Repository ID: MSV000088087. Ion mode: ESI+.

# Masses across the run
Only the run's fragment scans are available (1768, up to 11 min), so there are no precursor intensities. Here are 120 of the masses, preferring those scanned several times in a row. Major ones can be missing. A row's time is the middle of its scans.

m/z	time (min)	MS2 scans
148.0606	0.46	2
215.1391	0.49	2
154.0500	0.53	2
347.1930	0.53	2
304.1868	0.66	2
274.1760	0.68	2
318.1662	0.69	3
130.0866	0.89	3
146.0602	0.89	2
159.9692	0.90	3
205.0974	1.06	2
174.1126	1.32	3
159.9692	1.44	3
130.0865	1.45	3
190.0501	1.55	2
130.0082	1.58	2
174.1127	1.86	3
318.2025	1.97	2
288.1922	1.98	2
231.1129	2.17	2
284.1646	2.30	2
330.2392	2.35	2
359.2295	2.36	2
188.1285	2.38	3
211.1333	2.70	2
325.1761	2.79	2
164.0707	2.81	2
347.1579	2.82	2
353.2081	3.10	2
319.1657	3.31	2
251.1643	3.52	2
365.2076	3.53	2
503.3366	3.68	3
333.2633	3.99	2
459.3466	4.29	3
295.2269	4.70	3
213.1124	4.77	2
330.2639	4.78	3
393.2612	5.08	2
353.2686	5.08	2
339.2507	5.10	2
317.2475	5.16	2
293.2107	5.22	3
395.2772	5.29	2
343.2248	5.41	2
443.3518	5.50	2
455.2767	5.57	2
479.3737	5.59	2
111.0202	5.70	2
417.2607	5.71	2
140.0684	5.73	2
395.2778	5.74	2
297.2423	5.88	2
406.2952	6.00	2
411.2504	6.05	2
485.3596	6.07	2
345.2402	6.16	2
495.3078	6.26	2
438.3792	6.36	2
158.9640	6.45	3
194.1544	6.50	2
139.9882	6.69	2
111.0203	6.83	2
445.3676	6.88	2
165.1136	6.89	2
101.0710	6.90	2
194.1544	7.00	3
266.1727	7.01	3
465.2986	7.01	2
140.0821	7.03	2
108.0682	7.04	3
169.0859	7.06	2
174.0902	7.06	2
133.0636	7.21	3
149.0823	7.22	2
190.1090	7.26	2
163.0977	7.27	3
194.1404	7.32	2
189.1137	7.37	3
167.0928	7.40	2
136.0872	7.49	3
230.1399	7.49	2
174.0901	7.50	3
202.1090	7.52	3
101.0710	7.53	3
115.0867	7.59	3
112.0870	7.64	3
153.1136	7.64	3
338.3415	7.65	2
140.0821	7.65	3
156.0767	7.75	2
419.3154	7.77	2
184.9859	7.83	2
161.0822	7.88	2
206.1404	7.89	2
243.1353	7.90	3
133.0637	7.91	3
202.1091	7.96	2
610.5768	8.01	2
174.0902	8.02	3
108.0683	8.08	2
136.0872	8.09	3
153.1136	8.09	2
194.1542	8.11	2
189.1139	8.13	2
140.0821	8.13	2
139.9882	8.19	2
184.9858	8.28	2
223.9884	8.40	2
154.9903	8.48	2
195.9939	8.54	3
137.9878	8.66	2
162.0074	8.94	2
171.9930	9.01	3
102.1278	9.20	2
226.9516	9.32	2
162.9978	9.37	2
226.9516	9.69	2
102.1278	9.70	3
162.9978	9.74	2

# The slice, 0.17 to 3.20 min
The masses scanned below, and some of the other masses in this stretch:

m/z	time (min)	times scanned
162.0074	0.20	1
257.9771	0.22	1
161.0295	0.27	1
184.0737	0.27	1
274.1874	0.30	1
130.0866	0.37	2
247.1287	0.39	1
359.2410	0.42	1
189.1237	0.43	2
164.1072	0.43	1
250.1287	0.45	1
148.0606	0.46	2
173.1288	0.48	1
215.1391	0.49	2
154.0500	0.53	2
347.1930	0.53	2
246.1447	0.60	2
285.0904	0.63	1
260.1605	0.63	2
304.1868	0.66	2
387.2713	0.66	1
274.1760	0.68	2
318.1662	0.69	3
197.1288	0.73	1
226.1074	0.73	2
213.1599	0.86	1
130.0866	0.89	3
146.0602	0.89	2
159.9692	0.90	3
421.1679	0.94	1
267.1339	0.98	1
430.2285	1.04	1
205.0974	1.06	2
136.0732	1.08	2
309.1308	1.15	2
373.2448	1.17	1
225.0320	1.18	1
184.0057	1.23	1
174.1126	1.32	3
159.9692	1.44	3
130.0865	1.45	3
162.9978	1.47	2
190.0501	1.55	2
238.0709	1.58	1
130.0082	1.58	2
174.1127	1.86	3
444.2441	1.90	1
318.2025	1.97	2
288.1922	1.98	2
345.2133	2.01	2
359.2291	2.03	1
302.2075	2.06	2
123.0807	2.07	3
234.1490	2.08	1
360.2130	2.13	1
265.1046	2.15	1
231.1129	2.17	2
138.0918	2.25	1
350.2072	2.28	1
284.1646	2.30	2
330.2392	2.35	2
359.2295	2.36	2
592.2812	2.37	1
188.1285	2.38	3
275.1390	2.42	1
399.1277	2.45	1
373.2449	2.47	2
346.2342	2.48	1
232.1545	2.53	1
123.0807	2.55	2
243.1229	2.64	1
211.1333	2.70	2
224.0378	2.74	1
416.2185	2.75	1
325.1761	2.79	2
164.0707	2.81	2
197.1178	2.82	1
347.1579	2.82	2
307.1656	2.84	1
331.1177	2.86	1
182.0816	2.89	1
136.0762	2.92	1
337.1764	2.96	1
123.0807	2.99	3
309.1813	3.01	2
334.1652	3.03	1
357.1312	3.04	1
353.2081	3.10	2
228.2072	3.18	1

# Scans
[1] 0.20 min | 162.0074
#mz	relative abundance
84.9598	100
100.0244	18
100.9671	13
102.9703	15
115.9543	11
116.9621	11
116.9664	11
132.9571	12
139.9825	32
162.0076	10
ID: Likely magnesium adduct ion: MgC3H8NO3S+. (p = 0.73)

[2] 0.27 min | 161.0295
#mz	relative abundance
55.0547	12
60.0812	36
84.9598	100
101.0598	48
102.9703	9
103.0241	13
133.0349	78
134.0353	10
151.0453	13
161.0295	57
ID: Precursor loses CO to 133.0349. Formula: undetermined. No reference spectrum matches.

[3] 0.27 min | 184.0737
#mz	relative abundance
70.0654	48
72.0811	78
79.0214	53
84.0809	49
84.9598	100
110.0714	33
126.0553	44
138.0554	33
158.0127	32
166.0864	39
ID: Tentative composition C7H15KNO2+. Another ion of the same compound would help confirm this. Some main peaks are unassigned, so the spectrum may be mixed.

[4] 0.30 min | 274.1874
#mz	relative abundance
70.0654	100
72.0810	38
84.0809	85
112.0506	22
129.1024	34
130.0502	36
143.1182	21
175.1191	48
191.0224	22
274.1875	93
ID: Tentative composition C11H24N5O3+. (p = 0.82). Class: Carboxylic acids and derivatives.
Peaks: 70.0654 C4H8N+; 72.0810 C4H10N+; 84.0809 C5H10N+; 112.0506 C4H6N3O+; 129.1024 C6H13N2O+; 130.0502 C5H8NO3+; 143.1182 C7H15N2O+; 175.1191 C6H15N4O2+ (loss of C5H9NO); 274.1875 C11H24N5O3+ (precursor)
Possible structures for C11H23N5O3 [M+H]+ (probability): Valylarginine, CC(C)C(N)C(=O)NC(CCCNC(=N)N)C(=O)O 0.20; Arg-Val, CC(C)C(NC(=O)C(N)CCCNC(=N)N)C(=O)O 0.11; something else 0.69

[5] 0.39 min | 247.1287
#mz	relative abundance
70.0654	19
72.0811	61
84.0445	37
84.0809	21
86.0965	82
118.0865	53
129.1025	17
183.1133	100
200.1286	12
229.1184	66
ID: Ion C10H19N2O5+, likely [M+H]+ of C10H18N2O5; structure open. (p = 0.97). Class: Carboxylic acids and derivatives.
Peaks: 70.0654 C4H8N+; 72.0811 C4H10N+; 84.0445 C4H6NO+; 84.0809 C5H10N+; 86.0965 C5H12N+; 118.0865 C5H12NO2+; 129.1025 C6H13N2O+; 183.1133 C9H15N2O2+ (loss of CH2O2 + H2O); 229.1184 C10H17N2O4+ (loss of H2O)
Possible structures for C10H18N2O5 [M+H]+ (probability): H-glu-val-oh, CC(C)C(NC(=O)C(N)CCC(=O)O)C(=O)O 0.49; gamma-glutamylvaline, CC(C)C(NC(=O)CCC(N)C(=O)O)C(=O)O 0.09; something else 0.42

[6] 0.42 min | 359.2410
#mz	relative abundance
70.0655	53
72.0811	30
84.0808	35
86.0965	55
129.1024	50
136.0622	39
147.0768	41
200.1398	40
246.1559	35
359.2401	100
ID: Fragments with one fitting formula: 147.0768 C5H11N2O3+, 136.0622 C5H6N5+, 129.1024 C6H13N2O+, 86.0965 C5H12N+, 84.0808 C5H10N+, 72.0811 C4H10N+, 70.0655 C4H8N+. Possible markers: 136.0622 (protonated adenine), 86.0965 (leucine or isoleucine immonium), 84.0808 (lysine or pipecolate immonium). Tentative formulas, best first: C15H31N6O4+, score 0.49. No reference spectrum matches.

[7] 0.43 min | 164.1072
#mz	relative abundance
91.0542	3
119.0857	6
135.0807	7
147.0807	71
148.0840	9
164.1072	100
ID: Composition C10H14NO+; not identified further. (p = 1.00). Class: Tetrahydroisoquinolines.
Peaks: 91.0542 C7H7+ (loss of C3H7NO); 119.0857 C9H11+ (loss of CH3NO); 135.0807 C9H11O+ (loss of CH3N); 147.0807 C10H11O+ (loss of NH3); 164.1072 C10H14NO+ (precursor)

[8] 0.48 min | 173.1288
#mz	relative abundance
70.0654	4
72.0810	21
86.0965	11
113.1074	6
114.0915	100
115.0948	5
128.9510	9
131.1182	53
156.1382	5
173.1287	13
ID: N-(4-acetamidobutyl)acetamide, C8H16N2O2, [M+H]+, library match (level 2). SMILES CC(=O)NCCCCNC(C)=O. Class: Organic acids and derivatives > Carboxylic acids and derivatives.
Peaks: 70.0654 C4H8N+; 72.0810 C4H10N+; 86.0965 C5H12N+ (loss of C3H5NO2); 113.1074 C6H13N2+ (loss of C2H4O2); 114.0915 C6H12NO+ (piece *CCCCNC(C)=O); 131.1182 C6H15N2O+ (loss of C2H2O); 173.1287 C8H17N2O2+ (precursor)

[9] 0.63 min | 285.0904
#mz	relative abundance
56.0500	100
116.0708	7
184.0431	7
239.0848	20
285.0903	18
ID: Ion C12H17N2O4S+, likely [M+H]+ of C12H16N2O4S; structure open. (p = 0.99). Class: Carboxylic acids and derivatives.
Peaks: 56.0500 C3H6N+; 116.0708 C5H10NO2+; 184.0431 C8H10NO2S+; 239.0848 C11H15N2O2S+ (loss of CH2O2); 285.0903 C12H17N2O4S+ (precursor)
Possible structures for C12H16N2O4S [M+H]+ (probability): CC(=O)Nc1ccc(O)c(SCCC(N)C(=O)O)c1 (in silico) 0.22; something else 0.78

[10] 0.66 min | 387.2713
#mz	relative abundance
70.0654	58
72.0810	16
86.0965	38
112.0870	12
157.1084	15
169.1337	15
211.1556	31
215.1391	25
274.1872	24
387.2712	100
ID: Ion C17H35N6O4+, likely [M+H]+ of C17H34N6O4; structure open. (p = 0.94). Class: Polypeptides.
Peaks: 70.0654 C4H8N+; 72.0810 C4H10N+; 86.0965 C5H12N+; 112.0870 C5H10N3+; 157.1084 C6H13N4O+; 169.1337 C9H17N2O+; 211.1556 C10H19N4O+; 215.1391 C10H19N2O3+; 274.1872 C11H24N5O3+; 387.2712 C17H35N6O4+ (precursor)

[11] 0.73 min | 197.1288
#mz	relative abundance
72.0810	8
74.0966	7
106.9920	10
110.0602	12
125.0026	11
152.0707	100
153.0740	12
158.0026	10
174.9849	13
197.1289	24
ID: Composition C10H17N2O2+; not identified further. May be an in-source fragment. (p = 0.92).
Peaks: 72.0810 C4H10N+; 74.0966 C4H12N+; 110.0602 C6H8NO+ (loss of C4H9NO); 152.0707 C8H10NO2+ (loss of C2H7N); 197.1289 C10H17N2O2+ (precursor)

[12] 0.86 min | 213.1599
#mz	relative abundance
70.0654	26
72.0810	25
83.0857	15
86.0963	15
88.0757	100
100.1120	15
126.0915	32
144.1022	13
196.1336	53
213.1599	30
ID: Composition C11H21N2O2+; not identified further. (p = 0.99).
Peaks: 70.0654 C4H8N+; 72.0810 C4H10N+; 83.0857 C6H11+; 86.0963 C5H12N+; 88.0757 C4H10NO+; 100.1120 C6H14N+; 126.0915 C7H12NO+ (loss of C4H9NO); 144.1022 C7H14NO2+ (loss of C4H7N); 196.1336 C11H18NO2+ (loss of NH3); 213.1599 C11H21N2O2+ (precursor)

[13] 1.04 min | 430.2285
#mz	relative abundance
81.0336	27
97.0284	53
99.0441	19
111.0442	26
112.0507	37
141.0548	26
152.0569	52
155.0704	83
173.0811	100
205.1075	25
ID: Ion C17H36NO11+, likely [M+NH4]+ of C17H32O11; structure open. (p = 0.93). Class: Organooxygen compounds.
Peaks: 81.0336 C5H5O+; 97.0284 C5H5O2+; 99.0441 C5H7O2+; 111.0442 C6H7O2+; 141.0548 C7H9O3+; 155.0704 C8H11O3+; 173.0811 C8H13O4+; 205.1075 C9H17O5+

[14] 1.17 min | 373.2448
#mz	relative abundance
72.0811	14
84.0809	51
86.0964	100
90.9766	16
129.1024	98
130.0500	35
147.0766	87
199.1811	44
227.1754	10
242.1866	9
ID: Ion C17H33N4O5+, likely [M+H]+ of C17H32N4O5; structure open. (p = 0.98).
Peaks: 72.0811 C4H10N+; 84.0809 C5H10N+; 86.0964 C5H12N+; 129.1024 C6H13N2O+; 130.0500 C5H8NO3+; 147.0766 C5H11N2O3+; 199.1811 C11H23N2O+; 227.1754 C12H23N2O2+; 242.1866 C12H24N3O2+

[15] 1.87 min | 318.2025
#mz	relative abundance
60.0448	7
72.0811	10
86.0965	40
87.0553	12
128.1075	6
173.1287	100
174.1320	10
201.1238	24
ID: Ion C14H28N3O5+, likely [M+H]+ of C14H27N3O5; structure open. (p = 1.00). Class: Carboxylic acids and derivatives.
Peaks: 60.0448 C2H6NO+; 72.0811 C4H10N+; 86.0965 C5H12N+; 87.0553 C3H7N2O+; 128.1075 C7H14NO+; 173.1287 C8H17N2O2+; 201.1238 C9H17N2O3+
Possible structures for C14H27N3O5 [M+H]+ (probability): Ser-Ile-Val, CCC(C)C(NC(=O)C(N)CO)C(=O)NC(C(=O)O)C(C)C 0.35; Ser-Leu-Val, CC(C)CC(NC(=O)C(N)CO)C(=O)NC(C(=O)O)C(C)C 0.11; something else 0.54

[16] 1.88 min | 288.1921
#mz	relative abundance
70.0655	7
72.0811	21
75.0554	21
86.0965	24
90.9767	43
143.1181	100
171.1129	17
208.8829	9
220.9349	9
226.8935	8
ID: Ion C13H26N3O4+, likely [M+H]+ of C13H25N3O4; structure open. (p = 0.98).
Peaks: 70.0655 C4H8N+; 72.0811 C4H10N+; 75.0554 C2H7N2O+; 86.0965 C5H12N+; 143.1181 C7H15N2O+; 171.1129 C8H15N2O2+
Possible structures for C13H25N3O4 [M+H]+ (probability): Gly-Ile-Val, CCC(C)C(NC(=O)CN)C(=O)NC(C(=O)O)C(C)C 0.21; Gly-Leu-Val, CC(C)CC(NC(=O)CN)C(=O)NC(C(=O)O)C(C)C 0.10; something else 0.69

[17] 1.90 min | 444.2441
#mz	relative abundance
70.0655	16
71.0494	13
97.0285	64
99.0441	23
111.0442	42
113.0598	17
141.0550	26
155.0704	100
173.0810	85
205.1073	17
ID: Ion C18H38NO11+, likely [M+NH4]+ of C18H34O11; structure open. (p = 0.95).
Peaks: 71.0494 C4H7O+; 97.0285 C5H5O2+; 99.0441 C5H7O2+; 111.0442 C6H7O2+; 113.0598 C6H9O2+; 141.0550 C7H9O3+; 155.0704 C8H11O3+; 173.0810 C8H13O4+; 205.1073 C9H17O5+
Possible structures for C18H34O11 [M+NH4]+ (probability): COCC1OC(OC2C(COC)OC(O)C(OC)C2OC)C(OC)C(OC)C1O 0.27; COCC1OC(OC2C(CO)OC(O)C(OC)C2OC)C(OC)C(OC)C1OC 0.06; something else 0.67

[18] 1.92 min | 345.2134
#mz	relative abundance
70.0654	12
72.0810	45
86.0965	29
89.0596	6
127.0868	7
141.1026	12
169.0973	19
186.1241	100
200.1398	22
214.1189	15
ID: Ion C15H29N4O5+, likely [M+H]+ of C15H28N4O5; structure open. (p = 0.96).
Peaks: 70.0654 C4H8N+; 72.0810 C4H10N+; 86.0965 C5H12N+; 89.0596 C4H9O2+; 127.0868 C6H11N2O+; 141.1026 C7H13N2O+; 169.0973 C8H13N2O2+; 186.1241 C8H16N3O2+; 200.1398 C9H18N3O2+; 214.1189 C9H16N3O3+
Possible structures for C15H28N4O5 [M+H]+ (probability): Asn-Val-Ile, CCC(C)C(NC(=O)C(NC(=O)C(N)CC(N)=O)C(C)C)C(=O)O 0.11; Asn-Val-Leu, CC(C)CC(NC(=O)C(NC(=O)C(N)CC(N)=O)C(C)C)C(=O)O 0.05; something else 0.84

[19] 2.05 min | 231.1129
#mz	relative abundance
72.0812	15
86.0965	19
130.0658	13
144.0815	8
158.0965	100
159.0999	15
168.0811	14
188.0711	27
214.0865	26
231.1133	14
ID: Formula C13H14N2O2, ion [M+H]+. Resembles Tetrahydroharman-3-carboxylic acid (CC1NC(C(=O)O)Cc2c1[nH]c1ccccc21) but not peak for peak; possibly an isomer.
Peaks: 130.0658 C9H8N+; 144.0815 C10H10N+ (loss of C3H5NO2); 158.0965 C11H12N+ (loss of C2H3NO2); 168.0811 C12H10N+ (loss of CH5NO2); 188.0711 C11H10NO2+ (loss of C2H5N); 214.0865 C13H12NO2+ (loss of NH3); 231.1133 C13H15N2O2+ (precursor)

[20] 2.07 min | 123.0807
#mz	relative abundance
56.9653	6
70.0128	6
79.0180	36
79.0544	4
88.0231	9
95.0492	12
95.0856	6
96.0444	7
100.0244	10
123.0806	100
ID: Ion C8H11O+, likely [M+H]+ of C8H10O; structure open. (p = 0.95).
Peaks: 79.0180 C5H3O+ (loss of C3H8); 79.0544 C6H7+ (loss of C2H4O); 95.0492 C6H7O+ (loss of C2H4); 95.0856 C7H11+ (loss of CO); 123.0806 C8H11O+ (precursor)

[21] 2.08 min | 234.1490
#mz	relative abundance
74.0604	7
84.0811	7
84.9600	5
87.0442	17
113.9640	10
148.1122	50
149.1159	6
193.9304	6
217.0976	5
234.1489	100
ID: Composition C14H20NO2+; not identified further. (p = 0.98).
Peaks: 74.0604 C3H8NO+; 84.0811 C5H10N+; 87.0442 C4H7O2+; 148.1122 C10H14N+ (loss of C4H6O2); 234.1489 C14H20NO2+ (precursor)

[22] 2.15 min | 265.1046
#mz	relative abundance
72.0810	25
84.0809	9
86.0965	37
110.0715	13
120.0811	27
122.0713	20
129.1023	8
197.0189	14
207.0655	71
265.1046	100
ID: Fragments with one fitting formula: 129.1023 C6H13N2O+, 122.0713 C6H8N3+, 120.0811 C8H10N+, 110.0715 C5H8N3+, 86.0965 C5H12N+, 84.0809 C5H10N+, 72.0810 C4H10N+. Possible markers: 120.0811 (phenylalanine immonium), 110.0715 (histidine immonium), 86.0965 (leucine or isoleucine immonium). Formula: undetermined. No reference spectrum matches.

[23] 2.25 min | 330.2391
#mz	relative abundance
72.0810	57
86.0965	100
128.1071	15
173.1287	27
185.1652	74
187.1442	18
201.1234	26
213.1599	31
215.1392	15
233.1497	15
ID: Ion C16H32N3O4+, likely [M+H]+ of C16H31N3O4; structure open. (p = 0.95).
Peaks: 72.0810 C4H10N+; 86.0965 C5H12N+; 128.1071 C7H14NO+; 173.1287 C8H17N2O2+; 185.1652 C10H21N2O+; 187.1442 C9H19N2O2+; 201.1234 C9H17N2O3+; 213.1599 C11H21N2O2+; 215.1392 C10H19N2O3+; 233.1497 C10H21N2O4+ (loss of C6H11N)
Possible structures for C16H31N3O4 [M+H]+ (probability): Leu-Val-Val, CC(C)CC(N)C(=O)NC(C(=O)NC(C(=O)O)C(C)C)C(C)C 0.11; Ile-Val-Val, CCC(C)C(N)C(=O)NC(C(=O)NC(C(=O)O)C(C)C)C(C)C 0.05; Val-Ile-Val, CCC(C)C(NC(=O)C(N)C(C)C)C(=O)NC(C(=O)O)C(C)C 0.05; Val-Leu-Val, CC(C)CC(NC(=O)C(N)C(C)C)C(=O)NC(C(=O)O)C(C)C 0.03; something else 0.76

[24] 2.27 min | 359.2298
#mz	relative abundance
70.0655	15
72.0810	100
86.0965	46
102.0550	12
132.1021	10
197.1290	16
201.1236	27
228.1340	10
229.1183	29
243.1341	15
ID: Ion C16H31N4O5+, likely [M+H]+ of C16H30N4O5; structure open. (p = 0.94).
Peaks: 70.0655 C4H8N+; 72.0810 C4H10N+; 86.0965 C5H12N+; 102.0550 C4H8NO2+; 132.1021 C6H14NO2+; 197.1290 C10H17N2O2+; 201.1236 C9H17N2O3+; 228.1340 C10H18N3O3+; 229.1183 C10H17N2O4+; 243.1341 C11H19N2O4+

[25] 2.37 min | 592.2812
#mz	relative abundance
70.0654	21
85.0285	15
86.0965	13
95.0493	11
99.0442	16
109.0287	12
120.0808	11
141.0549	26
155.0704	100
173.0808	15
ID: Tentative composition C23H46NO16+. (p = 0.58).
Peaks: 85.0285 C4H5O2+; 95.0493 C6H7O+; 99.0442 C5H7O2+; 109.0287 C6H5O2+; 141.0549 C7H9O3+; 155.0704 C8H11O3+; 173.0808 C8H13O4+

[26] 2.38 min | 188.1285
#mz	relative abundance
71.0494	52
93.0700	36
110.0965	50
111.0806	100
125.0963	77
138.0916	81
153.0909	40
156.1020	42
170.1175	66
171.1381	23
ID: Composition C9H18NO3+; not identified further. (p = 0.96).
Peaks: 71.0494 C4H7O+; 93.0700 C7H9+; 110.0965 C7H12N+ (loss of C2H6O3); 111.0806 C7H11O+ (loss of C2H7NO2); 125.0963 C8H13O+ (loss of CH5NO2); 138.0916 C8H12NO+; 153.0909 C9H13O2+ (loss of H2O + NH3); 156.1020 C8H14NO2+ (loss of CH4O); 170.1175 C9H16NO2+ (loss of H2O)

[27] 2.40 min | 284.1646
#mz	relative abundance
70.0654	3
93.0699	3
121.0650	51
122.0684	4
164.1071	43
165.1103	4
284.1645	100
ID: Composition C18H22NO2+; not identified further. (p = 0.99).
Peaks: 70.0654 C4H8N+; 93.0699 C7H9+; 121.0650 C8H9O+; 164.1071 C10H14NO+; 284.1645 C18H22NO2+ (precursor)

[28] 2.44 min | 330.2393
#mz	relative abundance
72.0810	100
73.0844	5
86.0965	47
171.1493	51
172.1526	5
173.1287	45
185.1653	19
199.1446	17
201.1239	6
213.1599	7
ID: Ion C16H32N3O4+, likely [M+H]+ of C16H31N3O4; structure open. (p = 0.99).
Peaks: 72.0810 C4H10N+; 86.0965 C5H12N+; 171.1493 C9H19N2O+; 173.1287 C8H17N2O2+; 185.1653 C10H21N2O+; 199.1446 C10H19N2O2+; 201.1239 C9H17N2O3+; 213.1599 C11H21N2O2+

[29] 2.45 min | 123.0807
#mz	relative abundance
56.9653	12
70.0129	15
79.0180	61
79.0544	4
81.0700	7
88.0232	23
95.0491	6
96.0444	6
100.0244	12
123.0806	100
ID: Ion C8H11O+, likely [M+H]+ of C8H10O; structure open. (p = 0.96).
Peaks: 79.0180 C5H3O+ (loss of C3H8); 79.0544 C6H7+ (loss of C2H4O); 81.0700 C6H9+ (loss of C2H2O); 95.0491 C6H7O+ (loss of C2H4); 123.0806 C8H11O+ (precursor)

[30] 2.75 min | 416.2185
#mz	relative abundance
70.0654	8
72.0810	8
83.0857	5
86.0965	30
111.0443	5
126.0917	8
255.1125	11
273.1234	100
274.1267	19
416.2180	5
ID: Tentative composition C22H30N3O5+. (p = 0.62).
Peaks: 70.0654 C4H8N+; 72.0810 C4H10N+; 83.0857 C6H11+; 86.0965 C5H12N+; 111.0443 C6H7O2+; 126.0917 C7H12NO+; 255.1125 C15H15N2O2+; 273.1234 C15H17N2O3+; 416.2180 C22H30N3O5+ (precursor)

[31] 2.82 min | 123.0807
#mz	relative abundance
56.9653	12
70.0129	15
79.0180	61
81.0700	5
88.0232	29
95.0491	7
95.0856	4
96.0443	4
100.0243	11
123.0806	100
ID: Ion C8H11O+, likely [M+H]+ of C8H10O; structure open. (p = 0.99).
Peaks: 79.0180 C5H3O+ (loss of C3H8); 81.0700 C6H9+ (loss of C2H2O); 95.0491 C6H7O+ (loss of C2H4); 95.0856 C7H11+ (loss of CO); 123.0806 C8H11O+ (precursor)

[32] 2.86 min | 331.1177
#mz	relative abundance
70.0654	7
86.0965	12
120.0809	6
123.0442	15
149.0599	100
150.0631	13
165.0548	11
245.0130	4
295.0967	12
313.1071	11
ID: Precursor loses H2O to 313.1071, 2 H2O to 295.0967. Fragments with one fitting formula: 123.0442 C7H7O2+, 120.0809 C8H10N+, 86.0965 C5H12N+, 70.0654 C4H8N+. Tentative formulas, best first: C10H25N2O6P2+, score 0.18. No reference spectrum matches.

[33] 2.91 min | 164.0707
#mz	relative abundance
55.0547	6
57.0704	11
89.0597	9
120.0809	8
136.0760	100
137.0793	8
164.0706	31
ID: Composition C9H10NO2+; not identified further. (p = 0.95).
Peaks: 55.0547 C4H7+; 120.0809 C8H10N+ (loss of CO2); 136.0760 C8H10NO+ (loss of CO); 164.0706 C9H10NO2+ (precursor)

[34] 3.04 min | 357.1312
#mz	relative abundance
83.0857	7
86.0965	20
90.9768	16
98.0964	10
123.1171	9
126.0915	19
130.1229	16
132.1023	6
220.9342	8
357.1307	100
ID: Fragments with one fitting formula: 132.1023 C6H14NO2+, 130.1229 C7H16NO+, 126.0915 C7H12NO+, 123.1171 C9H15+, 98.0964 C6H12N+, 86.0965 C5H12N+, 83.0857 C6H11+. Possible markers: 86.0965 (leucine or isoleucine immonium). Formula: undetermined. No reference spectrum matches.

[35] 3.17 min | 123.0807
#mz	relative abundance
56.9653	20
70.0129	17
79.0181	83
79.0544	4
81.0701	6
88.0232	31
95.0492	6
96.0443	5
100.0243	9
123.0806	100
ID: Ion C8H11O+, likely [M+H]+ of C8H10O; structure open. (p = 0.99).
Peaks: 79.0181 C5H3O+ (loss of C3H8); 79.0544 C6H7+ (loss of C2H4O); 81.0701 C6H9+ (loss of C2H2O); 95.0492 C6H7O+ (loss of C2H4); 123.0806 C8H11O+ (precursor)

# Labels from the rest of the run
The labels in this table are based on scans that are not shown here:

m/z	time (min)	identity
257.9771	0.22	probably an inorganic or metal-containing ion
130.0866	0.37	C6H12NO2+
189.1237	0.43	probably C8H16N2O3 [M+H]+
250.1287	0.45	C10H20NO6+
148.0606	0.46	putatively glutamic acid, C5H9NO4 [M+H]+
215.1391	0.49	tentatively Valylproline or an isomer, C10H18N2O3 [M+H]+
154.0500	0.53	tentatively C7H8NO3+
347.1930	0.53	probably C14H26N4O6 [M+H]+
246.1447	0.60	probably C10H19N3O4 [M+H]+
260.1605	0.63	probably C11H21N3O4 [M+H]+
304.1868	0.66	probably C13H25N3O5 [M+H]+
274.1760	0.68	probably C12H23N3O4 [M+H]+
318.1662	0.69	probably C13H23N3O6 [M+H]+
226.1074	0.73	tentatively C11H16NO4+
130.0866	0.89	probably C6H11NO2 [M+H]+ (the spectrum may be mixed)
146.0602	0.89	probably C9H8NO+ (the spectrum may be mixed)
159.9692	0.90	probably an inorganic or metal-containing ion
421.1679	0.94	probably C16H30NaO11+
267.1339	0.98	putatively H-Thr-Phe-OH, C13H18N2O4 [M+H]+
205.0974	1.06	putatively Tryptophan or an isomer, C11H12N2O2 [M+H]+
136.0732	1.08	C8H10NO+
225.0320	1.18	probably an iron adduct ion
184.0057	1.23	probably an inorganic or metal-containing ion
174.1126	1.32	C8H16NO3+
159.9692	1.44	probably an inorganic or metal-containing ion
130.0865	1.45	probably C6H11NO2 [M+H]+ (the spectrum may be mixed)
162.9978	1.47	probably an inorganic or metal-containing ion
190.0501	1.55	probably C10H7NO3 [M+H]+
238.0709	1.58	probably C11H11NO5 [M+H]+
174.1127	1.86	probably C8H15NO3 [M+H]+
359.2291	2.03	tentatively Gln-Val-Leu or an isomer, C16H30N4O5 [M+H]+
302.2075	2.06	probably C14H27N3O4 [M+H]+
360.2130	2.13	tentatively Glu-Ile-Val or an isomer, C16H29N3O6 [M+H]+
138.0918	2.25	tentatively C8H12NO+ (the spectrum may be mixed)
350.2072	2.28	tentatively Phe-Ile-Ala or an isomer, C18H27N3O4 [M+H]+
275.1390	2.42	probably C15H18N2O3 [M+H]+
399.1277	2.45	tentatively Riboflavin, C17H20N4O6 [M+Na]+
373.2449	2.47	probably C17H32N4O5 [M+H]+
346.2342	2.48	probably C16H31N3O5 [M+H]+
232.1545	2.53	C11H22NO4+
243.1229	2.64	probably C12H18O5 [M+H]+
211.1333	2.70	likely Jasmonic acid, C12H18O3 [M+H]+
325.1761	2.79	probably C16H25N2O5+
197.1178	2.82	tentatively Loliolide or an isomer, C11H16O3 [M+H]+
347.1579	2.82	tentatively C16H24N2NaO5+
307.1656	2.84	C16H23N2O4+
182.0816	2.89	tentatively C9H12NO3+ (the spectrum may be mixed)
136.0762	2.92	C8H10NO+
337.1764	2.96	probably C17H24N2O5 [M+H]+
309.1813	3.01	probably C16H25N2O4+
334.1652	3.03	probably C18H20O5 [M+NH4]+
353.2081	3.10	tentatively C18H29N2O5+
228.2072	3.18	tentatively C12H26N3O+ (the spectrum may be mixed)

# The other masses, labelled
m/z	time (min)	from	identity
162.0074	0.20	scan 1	probably a magnesium adduct ion
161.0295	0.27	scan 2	unassigned
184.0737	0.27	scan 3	tentatively C7H15KNO2+ (the spectrum may be mixed)
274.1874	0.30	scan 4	tentatively C11H24N5O3+
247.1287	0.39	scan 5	probably C10H18N2O5 [M+H]+
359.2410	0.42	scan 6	unassigned
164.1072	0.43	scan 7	C10H14NO+
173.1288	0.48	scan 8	putatively N-(4-acetamidobutyl)acetamide, C8H16N2O2 [M+H]+
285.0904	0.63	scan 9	probably C12H16N2O4S [M+H]+
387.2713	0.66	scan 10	probably C17H34N6O4 [M+H]+
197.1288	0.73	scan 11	C10H17N2O2+
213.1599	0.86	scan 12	C11H21N2O2+
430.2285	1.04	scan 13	probably C17H32O11 [M+NH4]+
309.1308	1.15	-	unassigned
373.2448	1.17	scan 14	probably C17H32N4O5 [M+H]+
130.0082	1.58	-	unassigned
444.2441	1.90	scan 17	probably C18H34O11 [M+NH4]+
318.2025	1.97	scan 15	probably C14H27N3O5 [M+H]+
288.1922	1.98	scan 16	probably C13H25N3O4 [M+H]+
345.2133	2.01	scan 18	probably C15H28N4O5 [M+H]+
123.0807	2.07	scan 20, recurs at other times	probably C8H10O [M+H]+ (perhaps background, or a peak's tail)
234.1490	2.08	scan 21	C14H20NO2+
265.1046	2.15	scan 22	unassigned
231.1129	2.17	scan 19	tentatively Tetrahydroharman-3-carboxylic acid or an isomer, C13H14N2O2 [M+H]+
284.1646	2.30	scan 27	C18H22NO2+
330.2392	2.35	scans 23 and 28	probably C16H31N3O4 [M+H]+
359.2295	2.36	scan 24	probably C16H30N4O5 [M+H]+
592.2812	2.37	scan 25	tentatively C23H46NO16+
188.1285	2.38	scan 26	C9H18NO3+
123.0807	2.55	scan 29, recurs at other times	probably C8H10O [M+H]+ (perhaps background, or a peak's tail)
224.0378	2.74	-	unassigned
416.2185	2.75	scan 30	tentatively C22H30N3O5+
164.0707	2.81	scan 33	C9H10NO2+
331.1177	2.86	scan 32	unassigned
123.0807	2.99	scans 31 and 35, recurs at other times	probably C8H10O [M+H]+ (perhaps background, or a peak's tail)
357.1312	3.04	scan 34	unassigned